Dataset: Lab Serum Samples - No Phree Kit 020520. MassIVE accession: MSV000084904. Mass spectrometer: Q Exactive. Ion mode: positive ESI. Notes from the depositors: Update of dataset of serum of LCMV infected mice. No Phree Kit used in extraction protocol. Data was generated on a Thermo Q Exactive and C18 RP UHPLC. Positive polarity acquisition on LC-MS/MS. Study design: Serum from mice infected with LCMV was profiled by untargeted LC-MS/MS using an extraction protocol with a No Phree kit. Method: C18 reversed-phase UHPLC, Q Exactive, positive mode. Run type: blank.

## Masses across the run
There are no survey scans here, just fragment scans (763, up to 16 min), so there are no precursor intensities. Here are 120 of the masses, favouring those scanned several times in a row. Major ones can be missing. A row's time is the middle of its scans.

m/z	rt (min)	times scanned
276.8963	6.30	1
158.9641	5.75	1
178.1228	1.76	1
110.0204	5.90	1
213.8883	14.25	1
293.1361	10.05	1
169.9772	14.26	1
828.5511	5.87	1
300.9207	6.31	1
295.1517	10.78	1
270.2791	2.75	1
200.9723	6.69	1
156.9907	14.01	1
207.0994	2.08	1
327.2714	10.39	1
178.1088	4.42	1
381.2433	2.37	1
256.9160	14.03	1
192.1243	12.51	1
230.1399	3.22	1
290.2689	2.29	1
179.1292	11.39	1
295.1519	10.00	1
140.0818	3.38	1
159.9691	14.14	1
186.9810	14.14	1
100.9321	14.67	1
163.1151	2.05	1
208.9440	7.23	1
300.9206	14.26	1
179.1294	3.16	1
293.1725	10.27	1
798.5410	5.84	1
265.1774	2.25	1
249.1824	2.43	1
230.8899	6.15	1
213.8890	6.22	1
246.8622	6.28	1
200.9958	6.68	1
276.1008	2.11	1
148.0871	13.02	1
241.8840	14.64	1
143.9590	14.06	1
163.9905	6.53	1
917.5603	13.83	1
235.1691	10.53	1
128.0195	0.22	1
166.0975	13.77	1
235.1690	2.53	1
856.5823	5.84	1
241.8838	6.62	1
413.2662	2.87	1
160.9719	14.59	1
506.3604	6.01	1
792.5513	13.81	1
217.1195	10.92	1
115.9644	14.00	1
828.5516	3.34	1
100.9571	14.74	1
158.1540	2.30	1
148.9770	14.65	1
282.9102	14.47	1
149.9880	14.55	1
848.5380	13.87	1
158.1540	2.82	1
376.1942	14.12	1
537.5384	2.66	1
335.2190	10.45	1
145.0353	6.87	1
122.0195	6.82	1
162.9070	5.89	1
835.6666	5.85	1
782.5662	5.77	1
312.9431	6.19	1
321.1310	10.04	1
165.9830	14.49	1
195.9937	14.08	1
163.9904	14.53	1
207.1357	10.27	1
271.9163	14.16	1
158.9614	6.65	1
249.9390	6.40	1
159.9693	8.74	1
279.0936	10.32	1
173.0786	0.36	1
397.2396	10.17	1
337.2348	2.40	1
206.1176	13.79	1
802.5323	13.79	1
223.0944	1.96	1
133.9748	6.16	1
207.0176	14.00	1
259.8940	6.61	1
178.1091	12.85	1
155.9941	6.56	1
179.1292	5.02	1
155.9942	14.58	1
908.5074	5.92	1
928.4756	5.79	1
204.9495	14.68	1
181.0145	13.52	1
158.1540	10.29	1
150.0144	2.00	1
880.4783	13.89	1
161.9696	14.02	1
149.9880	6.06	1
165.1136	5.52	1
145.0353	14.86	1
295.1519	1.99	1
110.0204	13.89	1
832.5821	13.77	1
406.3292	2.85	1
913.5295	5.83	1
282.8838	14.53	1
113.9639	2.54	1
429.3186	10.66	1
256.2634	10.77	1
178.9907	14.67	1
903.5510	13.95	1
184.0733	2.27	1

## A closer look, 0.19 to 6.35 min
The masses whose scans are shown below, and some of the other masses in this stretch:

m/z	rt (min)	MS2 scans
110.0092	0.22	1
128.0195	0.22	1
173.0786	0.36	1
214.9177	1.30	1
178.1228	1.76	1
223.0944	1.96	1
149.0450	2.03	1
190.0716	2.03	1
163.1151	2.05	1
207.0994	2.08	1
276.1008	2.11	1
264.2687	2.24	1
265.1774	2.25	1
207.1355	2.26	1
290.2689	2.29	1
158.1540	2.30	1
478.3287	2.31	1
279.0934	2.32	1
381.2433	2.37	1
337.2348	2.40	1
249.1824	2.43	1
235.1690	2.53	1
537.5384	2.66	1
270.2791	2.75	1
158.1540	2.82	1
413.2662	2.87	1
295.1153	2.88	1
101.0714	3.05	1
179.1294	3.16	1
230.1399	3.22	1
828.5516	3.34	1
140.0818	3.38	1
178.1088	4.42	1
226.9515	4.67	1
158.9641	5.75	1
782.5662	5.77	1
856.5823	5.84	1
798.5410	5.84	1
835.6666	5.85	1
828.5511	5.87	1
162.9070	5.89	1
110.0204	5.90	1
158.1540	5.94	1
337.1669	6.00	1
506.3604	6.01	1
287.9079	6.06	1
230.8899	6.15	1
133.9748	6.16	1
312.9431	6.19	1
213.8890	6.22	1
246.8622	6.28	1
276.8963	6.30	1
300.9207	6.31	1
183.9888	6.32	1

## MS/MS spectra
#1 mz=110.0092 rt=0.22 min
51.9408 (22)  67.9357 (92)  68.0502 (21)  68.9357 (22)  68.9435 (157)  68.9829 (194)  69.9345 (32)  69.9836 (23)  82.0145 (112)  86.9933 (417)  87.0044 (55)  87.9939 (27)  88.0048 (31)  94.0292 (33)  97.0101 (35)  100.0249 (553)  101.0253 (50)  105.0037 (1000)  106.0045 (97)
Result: Probably not a sample metabolite as such: magnesium adduct ion, MgC3H4NO2+. Confidence 0.96.

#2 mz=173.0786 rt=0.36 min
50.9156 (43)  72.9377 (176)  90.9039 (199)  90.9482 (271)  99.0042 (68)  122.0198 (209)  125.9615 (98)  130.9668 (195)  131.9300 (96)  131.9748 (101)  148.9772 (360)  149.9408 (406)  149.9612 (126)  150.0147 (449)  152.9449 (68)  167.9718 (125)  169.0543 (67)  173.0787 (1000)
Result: Best ion formula, uncertain: C6H14NaO4+. The call may need more than this one scan. Much of the strong signal is not assigned to this ion.

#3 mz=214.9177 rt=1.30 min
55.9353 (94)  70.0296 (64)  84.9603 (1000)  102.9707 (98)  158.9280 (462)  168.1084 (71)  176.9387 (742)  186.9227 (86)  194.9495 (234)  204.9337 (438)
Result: Reads as inorganic or metal-containing ion. Confidence 0.80.

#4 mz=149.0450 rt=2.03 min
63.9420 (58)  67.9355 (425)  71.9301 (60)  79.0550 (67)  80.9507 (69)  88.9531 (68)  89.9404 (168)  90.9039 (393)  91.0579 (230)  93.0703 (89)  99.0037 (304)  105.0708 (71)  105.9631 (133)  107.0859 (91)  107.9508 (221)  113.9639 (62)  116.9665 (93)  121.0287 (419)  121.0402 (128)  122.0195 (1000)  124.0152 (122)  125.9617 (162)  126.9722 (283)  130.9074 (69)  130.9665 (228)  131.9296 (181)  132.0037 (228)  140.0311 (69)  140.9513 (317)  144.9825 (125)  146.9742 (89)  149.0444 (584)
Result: Fragments with one fitting formula: 79.0550 C6H7+. Formula: undetermined. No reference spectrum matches.

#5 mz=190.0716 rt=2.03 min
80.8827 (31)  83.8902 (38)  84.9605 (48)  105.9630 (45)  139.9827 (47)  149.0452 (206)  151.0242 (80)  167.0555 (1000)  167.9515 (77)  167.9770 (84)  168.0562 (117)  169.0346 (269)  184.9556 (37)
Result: Reads as siloxane background ion. Confidence 0.95.

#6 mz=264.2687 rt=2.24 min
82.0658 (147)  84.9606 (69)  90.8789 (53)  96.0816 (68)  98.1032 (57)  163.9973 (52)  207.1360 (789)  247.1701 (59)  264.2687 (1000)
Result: Ion formula C18H34N+; adduct and structure open. This scan alone may not settle the call.

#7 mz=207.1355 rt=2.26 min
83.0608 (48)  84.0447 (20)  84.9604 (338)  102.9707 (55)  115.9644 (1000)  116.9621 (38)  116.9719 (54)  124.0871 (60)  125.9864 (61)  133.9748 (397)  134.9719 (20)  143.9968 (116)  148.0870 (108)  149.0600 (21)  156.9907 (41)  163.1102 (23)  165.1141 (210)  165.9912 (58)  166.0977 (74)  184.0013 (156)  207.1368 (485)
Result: Fragments with one fitting formula: 166.0977 C8H12N3O+, 165.1141 C8H13N4+, 148.0870 C8H10N3+, 124.0871 C6H10N3+. Formula: undetermined. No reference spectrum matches.

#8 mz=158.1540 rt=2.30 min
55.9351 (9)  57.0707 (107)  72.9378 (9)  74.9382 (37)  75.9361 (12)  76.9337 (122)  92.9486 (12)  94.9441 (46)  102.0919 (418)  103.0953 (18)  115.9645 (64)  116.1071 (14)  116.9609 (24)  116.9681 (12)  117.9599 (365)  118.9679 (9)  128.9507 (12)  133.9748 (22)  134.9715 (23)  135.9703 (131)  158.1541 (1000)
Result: C9H20NO+; most likely C9H19NO as [M+H]+. No structure assigned.

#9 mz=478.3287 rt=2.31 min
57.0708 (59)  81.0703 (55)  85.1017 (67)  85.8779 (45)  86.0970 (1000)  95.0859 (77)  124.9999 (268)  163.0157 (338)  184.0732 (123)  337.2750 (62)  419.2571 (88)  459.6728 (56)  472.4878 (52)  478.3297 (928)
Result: Likely the lipid LPC 16:0 (C24H50NO7P, [M+H-H2O]+). Confidence 0.78.
Assigned peaks: 57.0708: C4H9+; 81.0703: C6H9+; 85.1017: C6H13+; 86.0970: C5H12N+; 95.0859: C7H11+; 124.9999: C2H6O4P+; 163.0157: C5H8O4P+; 184.0732: C5H15NO4P+; 337.2750: C21H37O3+; 419.2571: C21H40O6P+ (C3H9N lost); 478.3297: precursor

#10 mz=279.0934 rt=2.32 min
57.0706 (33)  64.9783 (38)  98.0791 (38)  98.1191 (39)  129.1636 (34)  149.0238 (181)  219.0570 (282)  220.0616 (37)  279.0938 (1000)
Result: Ion formula C18H16OP+; adduct and structure open.

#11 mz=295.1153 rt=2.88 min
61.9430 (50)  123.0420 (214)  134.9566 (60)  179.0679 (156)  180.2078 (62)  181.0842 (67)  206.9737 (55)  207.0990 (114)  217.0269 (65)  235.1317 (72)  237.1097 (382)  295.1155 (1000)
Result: Ion formula C13H20NaO6+; adduct and structure open. This scan alone may not settle the call.

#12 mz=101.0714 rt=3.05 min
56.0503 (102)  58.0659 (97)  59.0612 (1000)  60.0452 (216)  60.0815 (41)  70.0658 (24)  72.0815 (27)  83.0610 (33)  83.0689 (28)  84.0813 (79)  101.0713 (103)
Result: C4H9N2O+; most likely C4H8N2O as [M+H]+. No structure assigned. Confidence 0.80.
Assigned peaks: 56.0503: C3H6N+ (CH3NO lost); 58.0659: C3H8N+ (HNCO lost); 59.0612: C2H7N2+ (C2H2O lost); 60.0452: C2H6NO+ (C2H3N lost); 101.0713: precursor

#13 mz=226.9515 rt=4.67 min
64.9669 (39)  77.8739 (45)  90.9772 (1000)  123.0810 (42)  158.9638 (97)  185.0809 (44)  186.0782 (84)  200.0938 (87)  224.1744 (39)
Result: Reads as salt cluster ion. Confidence 0.97.

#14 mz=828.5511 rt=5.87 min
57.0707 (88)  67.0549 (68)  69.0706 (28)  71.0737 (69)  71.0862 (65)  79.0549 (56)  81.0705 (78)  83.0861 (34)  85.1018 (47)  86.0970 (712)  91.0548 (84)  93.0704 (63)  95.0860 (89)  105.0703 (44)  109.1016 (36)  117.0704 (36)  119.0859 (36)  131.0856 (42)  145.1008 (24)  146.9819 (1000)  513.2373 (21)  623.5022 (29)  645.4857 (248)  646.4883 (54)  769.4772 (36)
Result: C46H80NNaO8P+; most likely C46H80NO8P as [M+Na]+. No structure assigned. Confidence 0.82. Likely class: Glycerophospholipids.
Assigned peaks: 57.0707: C4H9+; 67.0549: C5H7+; 71.0862: C5H11+; 79.0549: C6H7+; 81.0705: C6H9+; 85.1018: C6H13+; 86.0970: C5H12N+; 91.0548: C7H7+; 93.0704: C7H9+; 95.0860: C7H11+; 105.0703: C8H9+; 131.0856: C10H11+; 146.9819: C2H5NaO4P+

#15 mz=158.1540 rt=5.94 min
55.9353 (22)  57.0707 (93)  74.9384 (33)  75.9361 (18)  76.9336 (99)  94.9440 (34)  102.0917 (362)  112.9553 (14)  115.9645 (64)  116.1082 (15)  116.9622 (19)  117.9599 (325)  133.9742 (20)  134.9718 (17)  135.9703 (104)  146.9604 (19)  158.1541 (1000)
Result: C9H20NO+; most likely C9H19NO as [M+H]+. No structure assigned.

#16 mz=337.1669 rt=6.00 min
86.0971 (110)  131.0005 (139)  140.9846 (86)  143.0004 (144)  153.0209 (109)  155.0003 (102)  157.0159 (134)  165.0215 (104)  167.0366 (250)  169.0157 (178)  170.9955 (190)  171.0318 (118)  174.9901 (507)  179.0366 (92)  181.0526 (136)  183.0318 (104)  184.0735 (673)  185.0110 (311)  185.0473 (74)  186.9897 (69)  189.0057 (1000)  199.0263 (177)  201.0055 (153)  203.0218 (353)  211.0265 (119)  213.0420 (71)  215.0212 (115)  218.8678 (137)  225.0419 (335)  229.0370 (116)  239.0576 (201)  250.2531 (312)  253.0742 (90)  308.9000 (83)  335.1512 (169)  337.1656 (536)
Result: Reads as metal adduct ion. Confidence 0.88.

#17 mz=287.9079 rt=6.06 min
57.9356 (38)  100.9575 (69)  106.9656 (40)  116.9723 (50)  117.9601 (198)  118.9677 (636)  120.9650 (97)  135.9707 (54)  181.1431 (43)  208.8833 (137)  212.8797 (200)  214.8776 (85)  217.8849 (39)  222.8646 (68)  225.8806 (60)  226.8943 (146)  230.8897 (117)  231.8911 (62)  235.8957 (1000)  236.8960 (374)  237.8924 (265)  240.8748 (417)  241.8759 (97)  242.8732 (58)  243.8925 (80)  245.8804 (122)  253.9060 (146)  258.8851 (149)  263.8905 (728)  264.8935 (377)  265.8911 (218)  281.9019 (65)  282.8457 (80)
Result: Reads as inorganic or metal-containing ion. Confidence 0.80.

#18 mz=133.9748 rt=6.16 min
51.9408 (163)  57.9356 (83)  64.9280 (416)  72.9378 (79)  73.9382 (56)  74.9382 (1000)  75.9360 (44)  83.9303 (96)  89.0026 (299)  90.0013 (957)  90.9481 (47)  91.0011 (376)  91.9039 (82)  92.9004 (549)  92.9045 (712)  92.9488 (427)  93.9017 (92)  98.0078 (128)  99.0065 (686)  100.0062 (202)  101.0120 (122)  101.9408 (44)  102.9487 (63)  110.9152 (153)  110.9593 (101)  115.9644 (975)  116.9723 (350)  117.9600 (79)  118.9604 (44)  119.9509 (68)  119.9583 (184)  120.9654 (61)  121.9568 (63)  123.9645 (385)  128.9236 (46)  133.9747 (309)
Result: Reads as inorganic or metal-containing ion. Confidence 0.80.

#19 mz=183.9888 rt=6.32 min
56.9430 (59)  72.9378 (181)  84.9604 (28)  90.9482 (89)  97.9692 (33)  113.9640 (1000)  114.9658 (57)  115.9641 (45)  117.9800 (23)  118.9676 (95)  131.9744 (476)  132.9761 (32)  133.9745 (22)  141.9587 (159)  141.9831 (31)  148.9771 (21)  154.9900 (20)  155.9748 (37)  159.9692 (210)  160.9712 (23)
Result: Reads as inorganic or metal-containing ion. Confidence 0.80.

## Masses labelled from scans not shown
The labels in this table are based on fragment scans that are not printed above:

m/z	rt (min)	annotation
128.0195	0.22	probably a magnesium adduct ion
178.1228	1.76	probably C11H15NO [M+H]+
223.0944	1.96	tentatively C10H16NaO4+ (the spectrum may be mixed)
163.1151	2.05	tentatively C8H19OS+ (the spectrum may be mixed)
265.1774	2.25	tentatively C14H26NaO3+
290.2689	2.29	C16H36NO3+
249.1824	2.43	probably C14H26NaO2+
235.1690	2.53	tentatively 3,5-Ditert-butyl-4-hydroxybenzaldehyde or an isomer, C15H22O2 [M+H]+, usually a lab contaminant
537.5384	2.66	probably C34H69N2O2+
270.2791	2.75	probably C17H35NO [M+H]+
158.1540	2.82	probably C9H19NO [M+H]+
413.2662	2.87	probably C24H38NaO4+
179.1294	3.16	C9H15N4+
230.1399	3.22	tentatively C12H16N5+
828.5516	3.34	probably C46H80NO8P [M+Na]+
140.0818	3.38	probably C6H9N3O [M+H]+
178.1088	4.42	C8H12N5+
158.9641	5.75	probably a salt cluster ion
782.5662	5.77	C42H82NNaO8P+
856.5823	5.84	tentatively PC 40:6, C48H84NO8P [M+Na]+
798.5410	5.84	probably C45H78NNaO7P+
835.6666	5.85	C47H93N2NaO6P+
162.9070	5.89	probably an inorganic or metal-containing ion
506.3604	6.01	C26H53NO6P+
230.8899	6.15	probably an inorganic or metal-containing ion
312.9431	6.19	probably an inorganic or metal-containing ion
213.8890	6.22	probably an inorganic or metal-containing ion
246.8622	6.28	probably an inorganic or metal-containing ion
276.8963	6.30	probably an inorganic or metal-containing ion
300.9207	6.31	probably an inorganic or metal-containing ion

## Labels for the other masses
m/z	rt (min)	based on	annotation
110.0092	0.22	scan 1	probably a magnesium adduct ion
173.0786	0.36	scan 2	tentatively C6H14NaO4+ (the spectrum may be mixed)
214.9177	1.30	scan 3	probably an inorganic or metal-containing ion
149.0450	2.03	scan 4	unknown
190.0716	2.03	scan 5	probably a siloxane background ion
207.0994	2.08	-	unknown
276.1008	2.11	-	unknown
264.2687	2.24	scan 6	probably C18H34N+
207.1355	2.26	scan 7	unknown
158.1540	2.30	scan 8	probably C9H19NO [M+H]+
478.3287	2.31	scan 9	likely LPC 16:0, C24H50NO7P [M+H-H2O]+
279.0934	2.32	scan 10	probably C18H16OP+
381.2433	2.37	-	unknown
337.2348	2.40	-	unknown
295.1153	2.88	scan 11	probably C13H20NaO6+
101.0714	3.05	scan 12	probably C4H8N2O [M+H]+
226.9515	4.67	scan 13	probably a salt cluster ion
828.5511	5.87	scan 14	probably C46H80NO8P [M+Na]+
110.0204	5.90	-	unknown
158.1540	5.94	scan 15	probably C9H19NO [M+H]+
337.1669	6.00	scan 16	probably a metal adduct ion
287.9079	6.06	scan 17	probably an inorganic or metal-containing ion
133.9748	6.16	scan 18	probably an inorganic or metal-containing ion
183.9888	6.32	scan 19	probably an inorganic or metal-containing ion